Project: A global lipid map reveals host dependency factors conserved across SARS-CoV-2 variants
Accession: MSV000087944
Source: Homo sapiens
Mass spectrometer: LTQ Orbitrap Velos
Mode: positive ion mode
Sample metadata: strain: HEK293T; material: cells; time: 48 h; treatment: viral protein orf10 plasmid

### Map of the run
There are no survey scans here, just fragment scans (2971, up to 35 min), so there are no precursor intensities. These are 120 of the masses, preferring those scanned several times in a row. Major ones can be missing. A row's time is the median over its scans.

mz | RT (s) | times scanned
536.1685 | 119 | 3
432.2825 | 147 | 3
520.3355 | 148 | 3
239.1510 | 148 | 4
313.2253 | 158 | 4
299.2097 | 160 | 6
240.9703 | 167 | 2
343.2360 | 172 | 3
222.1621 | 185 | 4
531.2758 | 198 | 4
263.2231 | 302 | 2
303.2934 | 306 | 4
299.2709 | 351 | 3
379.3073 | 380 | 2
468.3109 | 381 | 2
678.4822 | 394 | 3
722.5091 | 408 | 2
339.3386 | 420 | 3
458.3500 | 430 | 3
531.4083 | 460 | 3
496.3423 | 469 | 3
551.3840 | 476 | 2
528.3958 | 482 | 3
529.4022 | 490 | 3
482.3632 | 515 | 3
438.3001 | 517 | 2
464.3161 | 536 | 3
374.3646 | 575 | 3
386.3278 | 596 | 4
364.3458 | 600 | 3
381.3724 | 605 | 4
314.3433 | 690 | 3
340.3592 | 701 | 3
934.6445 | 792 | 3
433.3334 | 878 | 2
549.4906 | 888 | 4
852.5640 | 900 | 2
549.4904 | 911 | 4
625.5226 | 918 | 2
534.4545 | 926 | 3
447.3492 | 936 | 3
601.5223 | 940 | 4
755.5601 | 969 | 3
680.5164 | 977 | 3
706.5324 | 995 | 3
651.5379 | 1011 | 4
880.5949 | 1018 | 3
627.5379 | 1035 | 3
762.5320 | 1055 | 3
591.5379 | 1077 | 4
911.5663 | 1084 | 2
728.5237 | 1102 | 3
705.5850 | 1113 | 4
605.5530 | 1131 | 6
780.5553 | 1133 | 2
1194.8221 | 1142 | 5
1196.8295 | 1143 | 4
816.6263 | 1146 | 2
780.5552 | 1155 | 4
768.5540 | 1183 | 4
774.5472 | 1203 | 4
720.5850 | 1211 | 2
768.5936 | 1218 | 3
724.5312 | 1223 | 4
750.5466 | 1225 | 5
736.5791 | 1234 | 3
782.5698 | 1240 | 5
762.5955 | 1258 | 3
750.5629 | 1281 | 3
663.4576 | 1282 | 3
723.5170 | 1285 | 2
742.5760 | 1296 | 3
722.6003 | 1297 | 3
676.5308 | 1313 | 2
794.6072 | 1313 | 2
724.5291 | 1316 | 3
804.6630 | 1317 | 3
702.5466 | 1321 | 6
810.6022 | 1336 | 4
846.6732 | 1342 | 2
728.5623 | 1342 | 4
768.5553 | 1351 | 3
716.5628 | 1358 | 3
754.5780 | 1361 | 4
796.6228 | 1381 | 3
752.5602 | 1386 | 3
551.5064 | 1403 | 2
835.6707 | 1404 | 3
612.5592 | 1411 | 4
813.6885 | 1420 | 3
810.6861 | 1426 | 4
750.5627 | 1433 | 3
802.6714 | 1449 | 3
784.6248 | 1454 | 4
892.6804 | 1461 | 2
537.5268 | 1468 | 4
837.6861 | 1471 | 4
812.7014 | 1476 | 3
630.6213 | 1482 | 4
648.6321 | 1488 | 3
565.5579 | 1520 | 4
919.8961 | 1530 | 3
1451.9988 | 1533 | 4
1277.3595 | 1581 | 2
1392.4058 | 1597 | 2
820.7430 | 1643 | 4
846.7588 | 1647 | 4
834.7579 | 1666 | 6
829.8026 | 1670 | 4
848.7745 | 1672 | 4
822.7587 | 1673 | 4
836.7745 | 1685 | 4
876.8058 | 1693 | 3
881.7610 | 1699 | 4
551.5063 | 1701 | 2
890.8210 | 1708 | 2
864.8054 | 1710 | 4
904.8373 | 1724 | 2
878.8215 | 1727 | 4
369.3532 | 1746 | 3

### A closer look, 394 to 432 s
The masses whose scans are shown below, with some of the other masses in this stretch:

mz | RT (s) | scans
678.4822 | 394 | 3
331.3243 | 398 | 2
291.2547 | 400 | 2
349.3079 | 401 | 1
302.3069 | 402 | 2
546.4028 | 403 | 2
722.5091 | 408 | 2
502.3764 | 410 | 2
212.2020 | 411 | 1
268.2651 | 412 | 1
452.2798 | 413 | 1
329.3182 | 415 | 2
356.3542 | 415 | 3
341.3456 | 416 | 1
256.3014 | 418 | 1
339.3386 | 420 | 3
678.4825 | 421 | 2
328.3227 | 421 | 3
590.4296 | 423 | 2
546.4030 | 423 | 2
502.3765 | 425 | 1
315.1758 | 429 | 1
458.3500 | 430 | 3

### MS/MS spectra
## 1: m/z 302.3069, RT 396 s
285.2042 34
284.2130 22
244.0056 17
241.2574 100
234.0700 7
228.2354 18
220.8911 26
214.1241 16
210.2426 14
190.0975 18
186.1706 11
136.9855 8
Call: Composition C18H40NO2+; not identified further. Some main peaks are unassigned, so the spectrum may be mixed.

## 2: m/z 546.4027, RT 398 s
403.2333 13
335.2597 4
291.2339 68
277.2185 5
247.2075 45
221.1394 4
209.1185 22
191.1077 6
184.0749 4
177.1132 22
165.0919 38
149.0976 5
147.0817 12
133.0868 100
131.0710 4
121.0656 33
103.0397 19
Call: Tentatively CCCCCCCCCc1ccc(OCCOCCOCCOCCOCCOCCOCCO)cc1 or a related isomer (C29H52O8, [M+NH4]+). Estimated probability 0.51.
Fragment ions: 291.2339: C19H31O2+; 277.2185: C18H29O2+; 247.2075: C17H27O+; 209.1185: C12H17O3+; 191.1077: C12H15O2+; 165.0919: C10H13O2+; 149.0976: C10H13O+; 147.0817: C10H11O+; 131.0710: C6H11O3+; 121.0656: C8H9O+; 103.0397: C4H7O3+
Possible structures for C29H52O8 [M+NH4]+ (probability): CCCCCCCCCc1ccc(OCCOCCOCCOCCOCCOCCOCCO)cc1 0.21; CCCCCCC(C)(C)c1ccc(OCCOCCOCCOCCOCCOCCOCCO)cc1 0.17; something else 0.62

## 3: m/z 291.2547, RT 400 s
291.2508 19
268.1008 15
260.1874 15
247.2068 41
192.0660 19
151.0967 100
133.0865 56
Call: Ion C16H35O4+, likely [M+H]+ of C16H34O4; structure open. This scan alone may not settle the call. Estimated probability 0.81.
Fragment ions: 151.0967: C6H15O4+
Possible structures for C16H34O4 [M+H]+ (probability): 2-[2-(2-decoxyethoxy)ethoxy]ethanol, CCCCCCCCCCOCCOCCOCCO 0.21; 2-[2-(2-decan-5-yloxyethoxy)ethoxy]ethanol, CCCCCC(CCCC)OCCOCCOCCO 0.03; something else 0.76

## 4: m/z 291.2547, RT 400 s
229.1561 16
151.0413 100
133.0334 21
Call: Tentative composition C16H35O4+. This scan alone may not settle the call. Some main peaks are unassigned, so the spectrum may be mixed.

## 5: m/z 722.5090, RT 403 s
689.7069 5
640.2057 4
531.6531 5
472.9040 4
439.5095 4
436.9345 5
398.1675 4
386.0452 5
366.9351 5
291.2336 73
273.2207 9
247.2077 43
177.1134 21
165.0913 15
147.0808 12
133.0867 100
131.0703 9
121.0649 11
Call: Tentatively CCCCCCCCCc1ccc(OCCOCCOCCOCCOCCOCCOCCOCCOCCOCCOCCO)cc1 or a related isomer (C37H68O12, [M+NH4]+). Estimated probability 0.52.
Fragment ions: 398.1675: C15H28NO11+; 291.2336: C19H31O2+; 247.2077: C17H27O+; 177.1134: C8H17O4+; 165.0913: C10H13O2+; 147.0808: C10H11O+; 133.0867: C6H13O3+; 131.0703: C6H11O3+; 121.0649: C8H9O+
Possible structures for C37H68O12 [M+NH4]+ (probability): CCCCCCCCCc1ccc(OCCOCCOCCOCCOCCOCCOCCOCCOCCOCCOCCO)cc1 0.39; CCCCCCC(C)(C)c1ccc(OCCOCCOCCOCCOCCOCCOCCOCCOCCOCCOCCO)cc1 0.05; CCC(C)CCC(CC)c1ccc(OCCOCCOCCOCCOCCOCCOCCOCCOCCOCCOCCO)cc1 0.05; CCCCCC(C)(CC)c1ccc(OCCOCCOCCOCCOCCOCCOCCOCCOCCOCCOCCO)cc1 0.04; something else 0.47

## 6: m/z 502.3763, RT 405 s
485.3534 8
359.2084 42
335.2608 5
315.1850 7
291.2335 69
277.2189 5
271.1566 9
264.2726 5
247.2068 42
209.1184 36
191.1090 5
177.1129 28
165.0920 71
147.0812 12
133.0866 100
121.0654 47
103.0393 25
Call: Tentatively CCCCCCCCCc1ccc(OCCOCCOCCOCCOCCOCCO)cc1 or a related isomer (C27H48O7, [M+NH4]+). Estimated probability 0.51.
Fragment ions: 359.2084: C18H31O7+; 247.2068: C17H27O+; 209.1184: C12H17O3+; 165.0920: C10H13O2+; 147.0812: C10H11O+; 121.0654: C8H9O+; 103.0393: C4H7O3+
Possible structures for C27H48O7 [M+NH4]+ (probability): CCCCCCCCCc1ccc(OCCOCCOCCOCCOCCOCCO)cc1 0.37; CCCCCCC(C)(C)c1ccc(OCCOCCOCCOCCOCCOCCO)cc1 0.29; CCC(C)CCC(CC)c1ccc(OCCOCCOCCOCCOCCOCCO)cc1 0.04; something else 0.30

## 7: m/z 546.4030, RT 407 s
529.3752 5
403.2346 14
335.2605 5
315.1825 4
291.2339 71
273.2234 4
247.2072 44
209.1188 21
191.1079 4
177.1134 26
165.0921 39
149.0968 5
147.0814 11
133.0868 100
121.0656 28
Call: Tentatively CCCCCCCCCc1ccc(OCCOCCOCCOCCOCCOCCOCCO)cc1 or a related isomer (C29H52O8, [M+NH4]+). Estimated probability 0.51.
Fragment ions: 529.3752: C29H53O8+ loss of NH3; 403.2346: C20H35O8+; 315.1825: C16H27O6+; 291.2339: C19H31O2+; 273.2234: C19H29O+; 247.2072: C17H27O+; 209.1188: C12H17O3+; 191.1079: C12H15O2+; 165.0921: C10H13O2+; 149.0968: C10H13O+; 147.0814: C10H11O+; 121.0656: C8H9O+
Possible structures for C29H52O8 [M+NH4]+ (probability): CCCCCCCCCc1ccc(OCCOCCOCCOCCOCCOCCOCCO)cc1 0.21; CCCCCCC(C)(C)c1ccc(OCCOCCOCCOCCOCCOCCOCCO)cc1 0.17; something else 0.62

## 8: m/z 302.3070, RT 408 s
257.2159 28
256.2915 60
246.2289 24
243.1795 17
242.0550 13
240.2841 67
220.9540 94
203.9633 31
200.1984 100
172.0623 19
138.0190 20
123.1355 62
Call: Composition C18H40NO2+; not identified further. Some main peaks are unassigned, so the spectrum may be mixed.

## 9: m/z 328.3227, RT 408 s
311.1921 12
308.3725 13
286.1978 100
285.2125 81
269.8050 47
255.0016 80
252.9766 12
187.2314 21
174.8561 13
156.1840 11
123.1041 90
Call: Composition C20H42NO2+; not identified further. Some main peaks are unassigned, so the spectrum may be mixed.

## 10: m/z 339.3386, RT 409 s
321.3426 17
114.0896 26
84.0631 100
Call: Composition C21H43N2O+; not identified further. This scan alone may not settle the call. Some main peaks are unassigned, so the spectrum may be mixed.

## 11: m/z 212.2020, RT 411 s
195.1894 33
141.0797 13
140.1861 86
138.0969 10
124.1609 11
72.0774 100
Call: Tentative composition C13H26NO+. Some main peaks are unassigned, so the spectrum may be mixed.

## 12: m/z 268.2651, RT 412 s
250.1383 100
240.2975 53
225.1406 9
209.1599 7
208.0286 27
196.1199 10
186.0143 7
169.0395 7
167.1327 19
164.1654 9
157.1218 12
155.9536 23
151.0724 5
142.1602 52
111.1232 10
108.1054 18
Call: Tentative composition C17H34NO+. This scan alone may not settle the call. Some main peaks are unassigned, so the spectrum may be mixed.

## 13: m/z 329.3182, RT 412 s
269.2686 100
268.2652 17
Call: Composition C19H41N2O2+; not identified further. This scan alone may not settle the call. Some main peaks are unassigned, so the spectrum may be mixed.

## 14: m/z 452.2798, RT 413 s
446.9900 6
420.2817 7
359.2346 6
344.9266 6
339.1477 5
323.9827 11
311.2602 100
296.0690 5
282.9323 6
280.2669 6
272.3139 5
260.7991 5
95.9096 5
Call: Lipid: LPE 16:1 (C21H42NO7P, [M+H]+). The chain is known only by its carbons and double bonds.
Fragment ions: 311.2602: C19H35O3+

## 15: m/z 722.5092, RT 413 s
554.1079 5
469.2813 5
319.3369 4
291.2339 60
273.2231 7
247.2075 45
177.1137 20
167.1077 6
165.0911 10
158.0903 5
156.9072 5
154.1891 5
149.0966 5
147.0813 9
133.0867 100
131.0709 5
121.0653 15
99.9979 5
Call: Tentatively CCCCCCCCCc1ccc(OCCOCCOCCOCCOCCOCCOCCOCCOCCOCCOCCO)cc1 or a related isomer (C37H68O12, [M+NH4]+). Estimated probability 0.52. Likely class: Phenol ethers.
Fragment ions: 319.3369: C23H43+; 291.2339: C19H31O2+; 273.2231: C19H29O+; 247.2075: C17H27O+; 177.1137: C8H17O4+; 167.1077: C10H15O2+; 165.0911: C10H13O2+; 149.0966: C10H13O+; 147.0813: C10H11O+; 133.0867: C6H13O3+; 131.0709: C6H11O3+; 121.0653: C8H9O+
Possible structures for C37H68O12 [M+NH4]+ (probability): CCCCCCCCCc1ccc(OCCOCCOCCOCCOCCOCCOCCOCCOCCOCCOCCO)cc1 0.39; CCCCCCC(C)(C)c1ccc(OCCOCCOCCOCCOCCOCCOCCOCCOCCOCCOCCO)cc1 0.05; CCC(C)CCC(CC)c1ccc(OCCOCCOCCOCCOCCOCCOCCOCCOCCOCCOCCO)cc1 0.05; CCCCCC(C)(CC)c1ccc(OCCOCCOCCOCCOCCOCCOCCOCCOCCOCCOCCO)cc1 0.04; something else 0.47

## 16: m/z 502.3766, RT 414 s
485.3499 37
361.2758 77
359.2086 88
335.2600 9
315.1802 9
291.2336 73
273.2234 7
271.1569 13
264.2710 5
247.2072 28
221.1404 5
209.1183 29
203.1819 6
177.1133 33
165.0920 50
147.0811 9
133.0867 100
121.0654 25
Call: Tentatively CCCCCCCCCc1ccc(OCCOCCOCCOCCOCCOCCO)cc1 or a related isomer (C27H48O7, [M+NH4]+). Estimated probability 0.51.
Fragment ions: 485.3499: C27H49O7+ loss of NH3; 359.2086: C18H31O7+; 273.2234: C19H29O+; 264.2710: C18H34N+; 247.2072: C17H27O+; 209.1183: C12H17O3+; 165.0920: C10H13O2+; 147.0811: C10H11O+; 121.0654: C8H9O+
Possible structures for C27H48O7 [M+NH4]+ (probability): CCCCCCCCCc1ccc(OCCOCCOCCOCCOCCOCCO)cc1 0.21; CCCCCCC(C)(C)c1ccc(OCCOCCOCCOCCOCCOCCO)cc1 0.09; something else 0.70

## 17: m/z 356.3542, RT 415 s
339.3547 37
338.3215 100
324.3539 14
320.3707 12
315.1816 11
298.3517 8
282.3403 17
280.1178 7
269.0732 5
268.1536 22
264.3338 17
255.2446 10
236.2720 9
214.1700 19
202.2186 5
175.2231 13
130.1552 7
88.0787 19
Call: Composition C22H46NO2+; not identified further. Some main peaks are unassigned, so the spectrum may be mixed.

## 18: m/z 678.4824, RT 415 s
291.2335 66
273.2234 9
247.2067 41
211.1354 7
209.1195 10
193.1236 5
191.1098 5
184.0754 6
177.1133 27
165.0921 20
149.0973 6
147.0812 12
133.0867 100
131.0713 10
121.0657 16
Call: Tentatively CCCCCCCCCc1ccc(OCCOCCOCCOCCOCCOCCOCCOCCOCCOCCO)cc1 or a related isomer (C35H64O11, [M+NH4]+). Estimated probability 0.52. Likely class: Phenol ethers.
Fragment ions: 291.2335: C19H31O2+; 273.2234: C19H29O+; 247.2067: C17H27O+; 193.1236: C12H17O2+; 177.1133: C8H17O4+; 165.0921: C10H13O2+; 149.0973: C10H13O+; 147.0812: C10H11O+; 133.0867: C6H13O3+; 131.0713: C6H11O3+; 121.0657: C8H9O+
Possible structures for C35H64O11 [M+NH4]+ (probability): CCCCCCCCCc1ccc(OCCOCCOCCOCCOCCOCCOCCOCCOCCOCCO)cc1 0.34; CC(C)CC(C)CC(C)c1ccc(OCCOCCOCCOCCOCCOCCOCCOCCOCCOCCO)cc1 0.06; CCC(C)CCC(CC)c1ccc(OCCOCCOCCOCCOCCOCCOCCOCCOCCOCCO)cc1 0.06; CCCCCCC(C)(C)c1ccc(OCCOCCOCCOCCOCCOCCOCCOCCOCCOCCO)cc1 0.04; CC(C)CCCCCCc1ccc(OCCOCCOCCOCCOCCOCCOCCOCCOCCOCCO)cc1 0.03; something else 0.47

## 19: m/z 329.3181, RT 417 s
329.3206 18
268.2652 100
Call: Composition C19H41N2O2+; not identified further. This scan alone may not settle the call. Estimated probability 0.94.
Fragment ions: 329.3206: C19H41N2O2+ precursor; 268.2652: C17H34NO+ loss of C2H7NO

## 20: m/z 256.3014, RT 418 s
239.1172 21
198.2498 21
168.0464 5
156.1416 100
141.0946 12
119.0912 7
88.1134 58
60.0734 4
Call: Tentative composition C17H38N+. Some main peaks are unassigned, so the spectrum may be mixed.

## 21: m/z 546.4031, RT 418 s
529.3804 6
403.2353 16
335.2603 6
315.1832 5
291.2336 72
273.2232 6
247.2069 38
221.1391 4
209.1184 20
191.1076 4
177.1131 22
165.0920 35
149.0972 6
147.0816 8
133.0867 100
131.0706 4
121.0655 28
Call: Tentatively CCCCCCCCCc1ccc(OCCOCCOCCOCCOCCOCCOCCO)cc1 or a related isomer (C29H52O8, [M+NH4]+). Estimated probability 0.51.
Fragment ions: 403.2353: C20H35O8+; 291.2336: C19H31O2+; 273.2232: C19H29O+; 247.2069: C17H27O+; 209.1184: C12H17O3+; 191.1076: C12H15O2+; 165.0920: C10H13O2+; 149.0972: C10H13O+; 147.0816: C10H11O+; 131.0706: C6H11O3+; 121.0655: C8H9O+
Possible structures for C29H52O8 [M+NH4]+ (probability): CCCCCCCCCc1ccc(OCCOCCOCCOCCOCCOCCOCCO)cc1 0.21; CCCCCCC(C)(C)c1ccc(OCCOCCOCCOCCOCCOCCOCCO)cc1 0.17; something else 0.62

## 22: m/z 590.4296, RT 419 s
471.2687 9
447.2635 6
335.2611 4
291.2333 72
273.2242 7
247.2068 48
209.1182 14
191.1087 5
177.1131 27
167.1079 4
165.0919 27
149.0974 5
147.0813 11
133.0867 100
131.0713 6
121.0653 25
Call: Tentatively CCCCCCCCCc1ccc(OCCOCCOCCOCCOCCOCCOCCOCCO)cc1 or a related isomer (C31H56O9, [M+NH4]+). Estimated probability 0.52.
Fragment ions: 291.2333: C19H31O2+; 247.2068: C17H27O+; 209.1182: C12H17O3+; 167.1079: C10H15O2+; 165.0919: C10H13O2+; 149.0974: C10H13O+; 147.0813: C10H11O+; 131.0713: C6H11O3+; 121.0653: C8H9O+
Possible structures for C31H56O9 [M+NH4]+ (probability): CCCCCCCCCc1ccc(OCCOCCOCCOCCOCCOCCOCCOCCO)cc1 0.32; CCCCCCC(C)(C)c1ccc(OCCOCCOCCOCCOCCOCCOCCOCCO)cc1 0.06; CCC(C)CCC(CC)c1ccc(OCCOCCOCCOCCOCCOCCOCCOCCO)cc1 0.04; CCCCC(CCCC)c1ccc(OCCOCCOCCOCCOCCOCCOCCOCCO)cc1 0.04; CCCCCC(C)(CC)c1ccc(OCCOCCOCCOCCOCCOCCOCCOCCO)cc1 0.03; something else 0.51

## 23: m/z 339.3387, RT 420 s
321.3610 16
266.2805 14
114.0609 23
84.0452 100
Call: Tentative composition C21H43N2O+. This scan alone may not settle the call. Estimated probability 0.86.
Fragment ions: 84.0452: C4H6NO+

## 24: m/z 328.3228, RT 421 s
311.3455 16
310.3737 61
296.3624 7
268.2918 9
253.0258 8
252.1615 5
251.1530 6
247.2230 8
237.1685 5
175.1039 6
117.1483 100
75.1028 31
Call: Tentative composition C20H42NO2+. Some main peaks are unassigned, so the spectrum may be mixed.

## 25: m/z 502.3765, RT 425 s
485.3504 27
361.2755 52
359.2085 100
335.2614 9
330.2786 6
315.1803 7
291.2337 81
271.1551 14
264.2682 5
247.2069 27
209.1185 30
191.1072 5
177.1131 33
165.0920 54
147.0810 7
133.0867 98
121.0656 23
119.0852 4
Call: Tentatively CCCCCCCCCc1ccc(OCCOCCOCCOCCOCCOCCO)cc1 or a related isomer (C27H48O7, [M+NH4]+). Estimated probability 0.51.
Fragment ions: 485.3504: C27H49O7+ loss of NH3; 359.2085: C18H31O7+; 271.1551: C14H23O5+; 247.2069: C17H27O+; 209.1185: C12H17O3+; 191.1072: C12H15O2+; 165.0920: C10H13O2+; 147.0810: C10H11O+; 121.0656: C8H9O+
Possible structures for C27H48O7 [M+NH4]+ (probability): CCCCCCCCCc1ccc(OCCOCCOCCOCCOCCOCCO)cc1 0.21; CCCCCCC(C)(C)c1ccc(OCCOCCOCCOCCOCCOCCO)cc1 0.09; something else 0.70

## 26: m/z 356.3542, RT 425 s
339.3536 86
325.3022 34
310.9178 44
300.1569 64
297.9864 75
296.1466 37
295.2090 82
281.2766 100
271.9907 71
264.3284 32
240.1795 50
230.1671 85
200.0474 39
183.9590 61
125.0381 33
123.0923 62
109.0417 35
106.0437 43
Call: Tentative composition C22H46NO2+. Some main peaks are unassigned, so the spectrum may be mixed.

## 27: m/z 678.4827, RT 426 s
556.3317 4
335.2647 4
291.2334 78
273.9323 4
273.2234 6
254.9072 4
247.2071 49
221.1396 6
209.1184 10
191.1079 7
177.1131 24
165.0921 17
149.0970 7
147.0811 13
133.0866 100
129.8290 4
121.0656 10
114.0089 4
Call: Tentatively CCCCCCCCCc1ccc(OCCOCCOCCOCCOCCOCCOCCOCCOCCOCCO)cc1 or a related isomer (C35H64O11, [M+NH4]+). Estimated probability 0.52.
Fragment ions: 291.2334: C19H31O2+; 273.2234: C19H29O+; 247.2071: C17H27O+; 221.1396: C10H21O5+; 209.1184: C12H17O3+; 191.1079: C12H15O2+; 177.1131: C8H17O4+; 165.0921: C10H13O2+; 149.0970: C10H13O+; 147.0811: C10H11O+; 133.0866: C6H13O3+; 121.0656: C8H9O+
Possible structures for C35H64O11 [M+NH4]+ (probability): CCCCCCCCCc1ccc(OCCOCCOCCOCCOCCOCCOCCOCCOCCOCCO)cc1 0.34; CC(C)CC(C)CC(C)c1ccc(OCCOCCOCCOCCOCCOCCOCCOCCOCCOCCO)cc1 0.06; CCC(C)CCC(CC)c1ccc(OCCOCCOCCOCCOCCOCCOCCOCCOCCOCCO)cc1 0.06; CCCCCCC(C)(C)c1ccc(OCCOCCOCCOCCOCCOCCOCCOCCOCCOCCO)cc1 0.04; CC(C)CCCCCCc1ccc(OCCOCCOCCOCCOCCOCCOCCOCCOCCOCCO)cc1 0.03; something else 0.47

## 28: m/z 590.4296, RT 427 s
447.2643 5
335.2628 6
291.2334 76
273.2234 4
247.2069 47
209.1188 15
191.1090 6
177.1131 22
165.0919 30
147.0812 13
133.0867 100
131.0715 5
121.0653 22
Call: Tentatively CCCCCCCCCc1ccc(OCCOCCOCCOCCOCCOCCOCCOCCO)cc1 or a related isomer (C31H56O9, [M+NH4]+). Estimated probability 0.52.
Fragment ions: 291.2334: C19H31O2+; 273.2234: C19H29O+; 247.2069: C17H27O+; 209.1188: C12H17O3+; 165.0919: C10H13O2+; 147.0812: C10H11O+; 131.0715: C6H11O3+; 121.0653: C8H9O+
Possible structures for C31H56O9 [M+NH4]+ (probability): CCCCCCCCCc1ccc(OCCOCCOCCOCCOCCOCCOCCOCCO)cc1 0.29; CCC(C)CCC(CC)c1ccc(OCCOCCOCCOCCOCCOCCOCCOCCO)cc1 0.04; CCCCCCC(C)(C)c1ccc(OCCOCCOCCOCCOCCOCCOCCOCCO)cc1 0.04; CCCCC(CCCC)c1ccc(OCCOCCOCCOCCOCCOCCOCCOCCO)cc1 0.03; something else 0.60

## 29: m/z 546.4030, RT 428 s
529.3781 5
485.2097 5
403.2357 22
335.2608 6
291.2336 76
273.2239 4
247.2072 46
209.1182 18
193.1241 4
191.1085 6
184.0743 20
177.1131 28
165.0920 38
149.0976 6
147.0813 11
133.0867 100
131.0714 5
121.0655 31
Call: Tentatively CCCCCCCCCc1ccc(OCCOCCOCCOCCOCCOCCOCCO)cc1 or a related isomer (C29H52O8, [M+NH4]+). Estimated probability 0.51.
Fragment ions: 403.2357: C20H35O8+; 291.2336: C19H31O2+; 247.2072: C17H27O+; 209.1182: C12H17O3+; 193.1241: C12H17O2+; 191.1085: C12H15O2+; 165.0920: C10H13O2+; 149.0976: C10H13O+; 147.0813: C10H11O+; 131.0714: C6H11O3+; 121.0655: C8H9O+
Possible structures for C29H52O8 [M+NH4]+ (probability): CCCCCCCCCc1ccc(OCCOCCOCCOCCOCCOCCOCCO)cc1 0.21; CCCCCCC(C)(C)c1ccc(OCCOCCOCCOCCOCCOCCOCCO)cc1 0.17; something else 0.62

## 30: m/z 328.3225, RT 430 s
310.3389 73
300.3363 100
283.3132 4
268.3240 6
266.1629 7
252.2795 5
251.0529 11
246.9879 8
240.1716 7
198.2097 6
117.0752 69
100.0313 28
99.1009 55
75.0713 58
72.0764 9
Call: Tentative composition C20H42NO2+. Some main peaks are unassigned, so the spectrum may be mixed.

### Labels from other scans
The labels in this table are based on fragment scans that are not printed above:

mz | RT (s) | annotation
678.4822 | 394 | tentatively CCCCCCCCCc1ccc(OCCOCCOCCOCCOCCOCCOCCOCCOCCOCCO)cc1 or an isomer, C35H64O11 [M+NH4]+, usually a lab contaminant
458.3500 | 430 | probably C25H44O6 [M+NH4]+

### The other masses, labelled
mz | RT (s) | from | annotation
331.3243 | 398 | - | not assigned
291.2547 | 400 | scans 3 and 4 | probably C16H34O4 [M+H]+
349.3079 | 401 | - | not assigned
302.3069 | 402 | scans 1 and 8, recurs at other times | probably C18H40NO2+ (the spectrum may be mixed) (perhaps background, or a peak's tail)
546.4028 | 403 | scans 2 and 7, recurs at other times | tentatively CCCCCCCCCc1ccc(OCCOCCOCCOCCOCCOCCOCCO)cc1 or an isomer, C29H52O8 [M+NH4]+, usually a lab contaminant (perhaps background, or a peak's tail)
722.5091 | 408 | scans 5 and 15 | tentatively CCCCCCCCCc1ccc(OCCOCCOCCOCCOCCOCCOCCOCCOCCOCCOCCO)cc1 or an isomer, C37H68O12 [M+NH4]+, usually a lab contaminant
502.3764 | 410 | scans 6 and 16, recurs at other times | tentatively CCCCCCCCCc1ccc(OCCOCCOCCOCCOCCOCCO)cc1 or an isomer, C27H48O7 [M+NH4]+, usually a lab contaminant (perhaps background, or a peak's tail)
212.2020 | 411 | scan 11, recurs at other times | tentatively C13H26NO+ (the spectrum may be mixed) (perhaps background, or a peak's tail)
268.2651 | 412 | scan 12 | tentatively C17H34NO+ (the spectrum may be mixed)
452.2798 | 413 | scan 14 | LPE 16:1, C21H42NO7P [M+H]+
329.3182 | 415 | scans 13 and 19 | probably C19H41N2O2+ (the spectrum may be mixed)
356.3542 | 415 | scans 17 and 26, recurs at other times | probably C22H46NO2+ (the spectrum may be mixed) (perhaps background, or a peak's tail)
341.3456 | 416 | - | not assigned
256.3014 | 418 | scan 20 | tentatively C17H38N+ (the spectrum may be mixed)
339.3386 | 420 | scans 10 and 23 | probably C21H43N2O+ (the spectrum may be mixed)
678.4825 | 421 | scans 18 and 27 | tentatively CCCCCCCCCc1ccc(OCCOCCOCCOCCOCCOCCOCCOCCOCCOCCO)cc1 or an isomer, C35H64O11 [M+NH4]+, usually a lab contaminant
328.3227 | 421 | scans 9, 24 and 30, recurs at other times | probably C20H42NO2+ (the spectrum may be mixed) (perhaps background, or a peak's tail)
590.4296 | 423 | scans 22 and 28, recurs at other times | tentatively CCCCCCCCCc1ccc(OCCOCCOCCOCCOCCOCCOCCOCCO)cc1 or an isomer, C31H56O9 [M+NH4]+, usually a lab contaminant (perhaps background, or a peak's tail)
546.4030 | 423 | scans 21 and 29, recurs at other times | tentatively CCCCCCCCCc1ccc(OCCOCCOCCOCCOCCOCCOCCO)cc1 or an isomer, C29H52O8 [M+NH4]+, usually a lab contaminant (perhaps background, or a peak's tail)
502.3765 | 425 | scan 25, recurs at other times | tentatively CCCCCCCCCc1ccc(OCCOCCOCCOCCOCCOCCO)cc1 or an isomer, C27H48O7 [M+NH4]+, usually a lab contaminant (perhaps background, or a peak's tail)
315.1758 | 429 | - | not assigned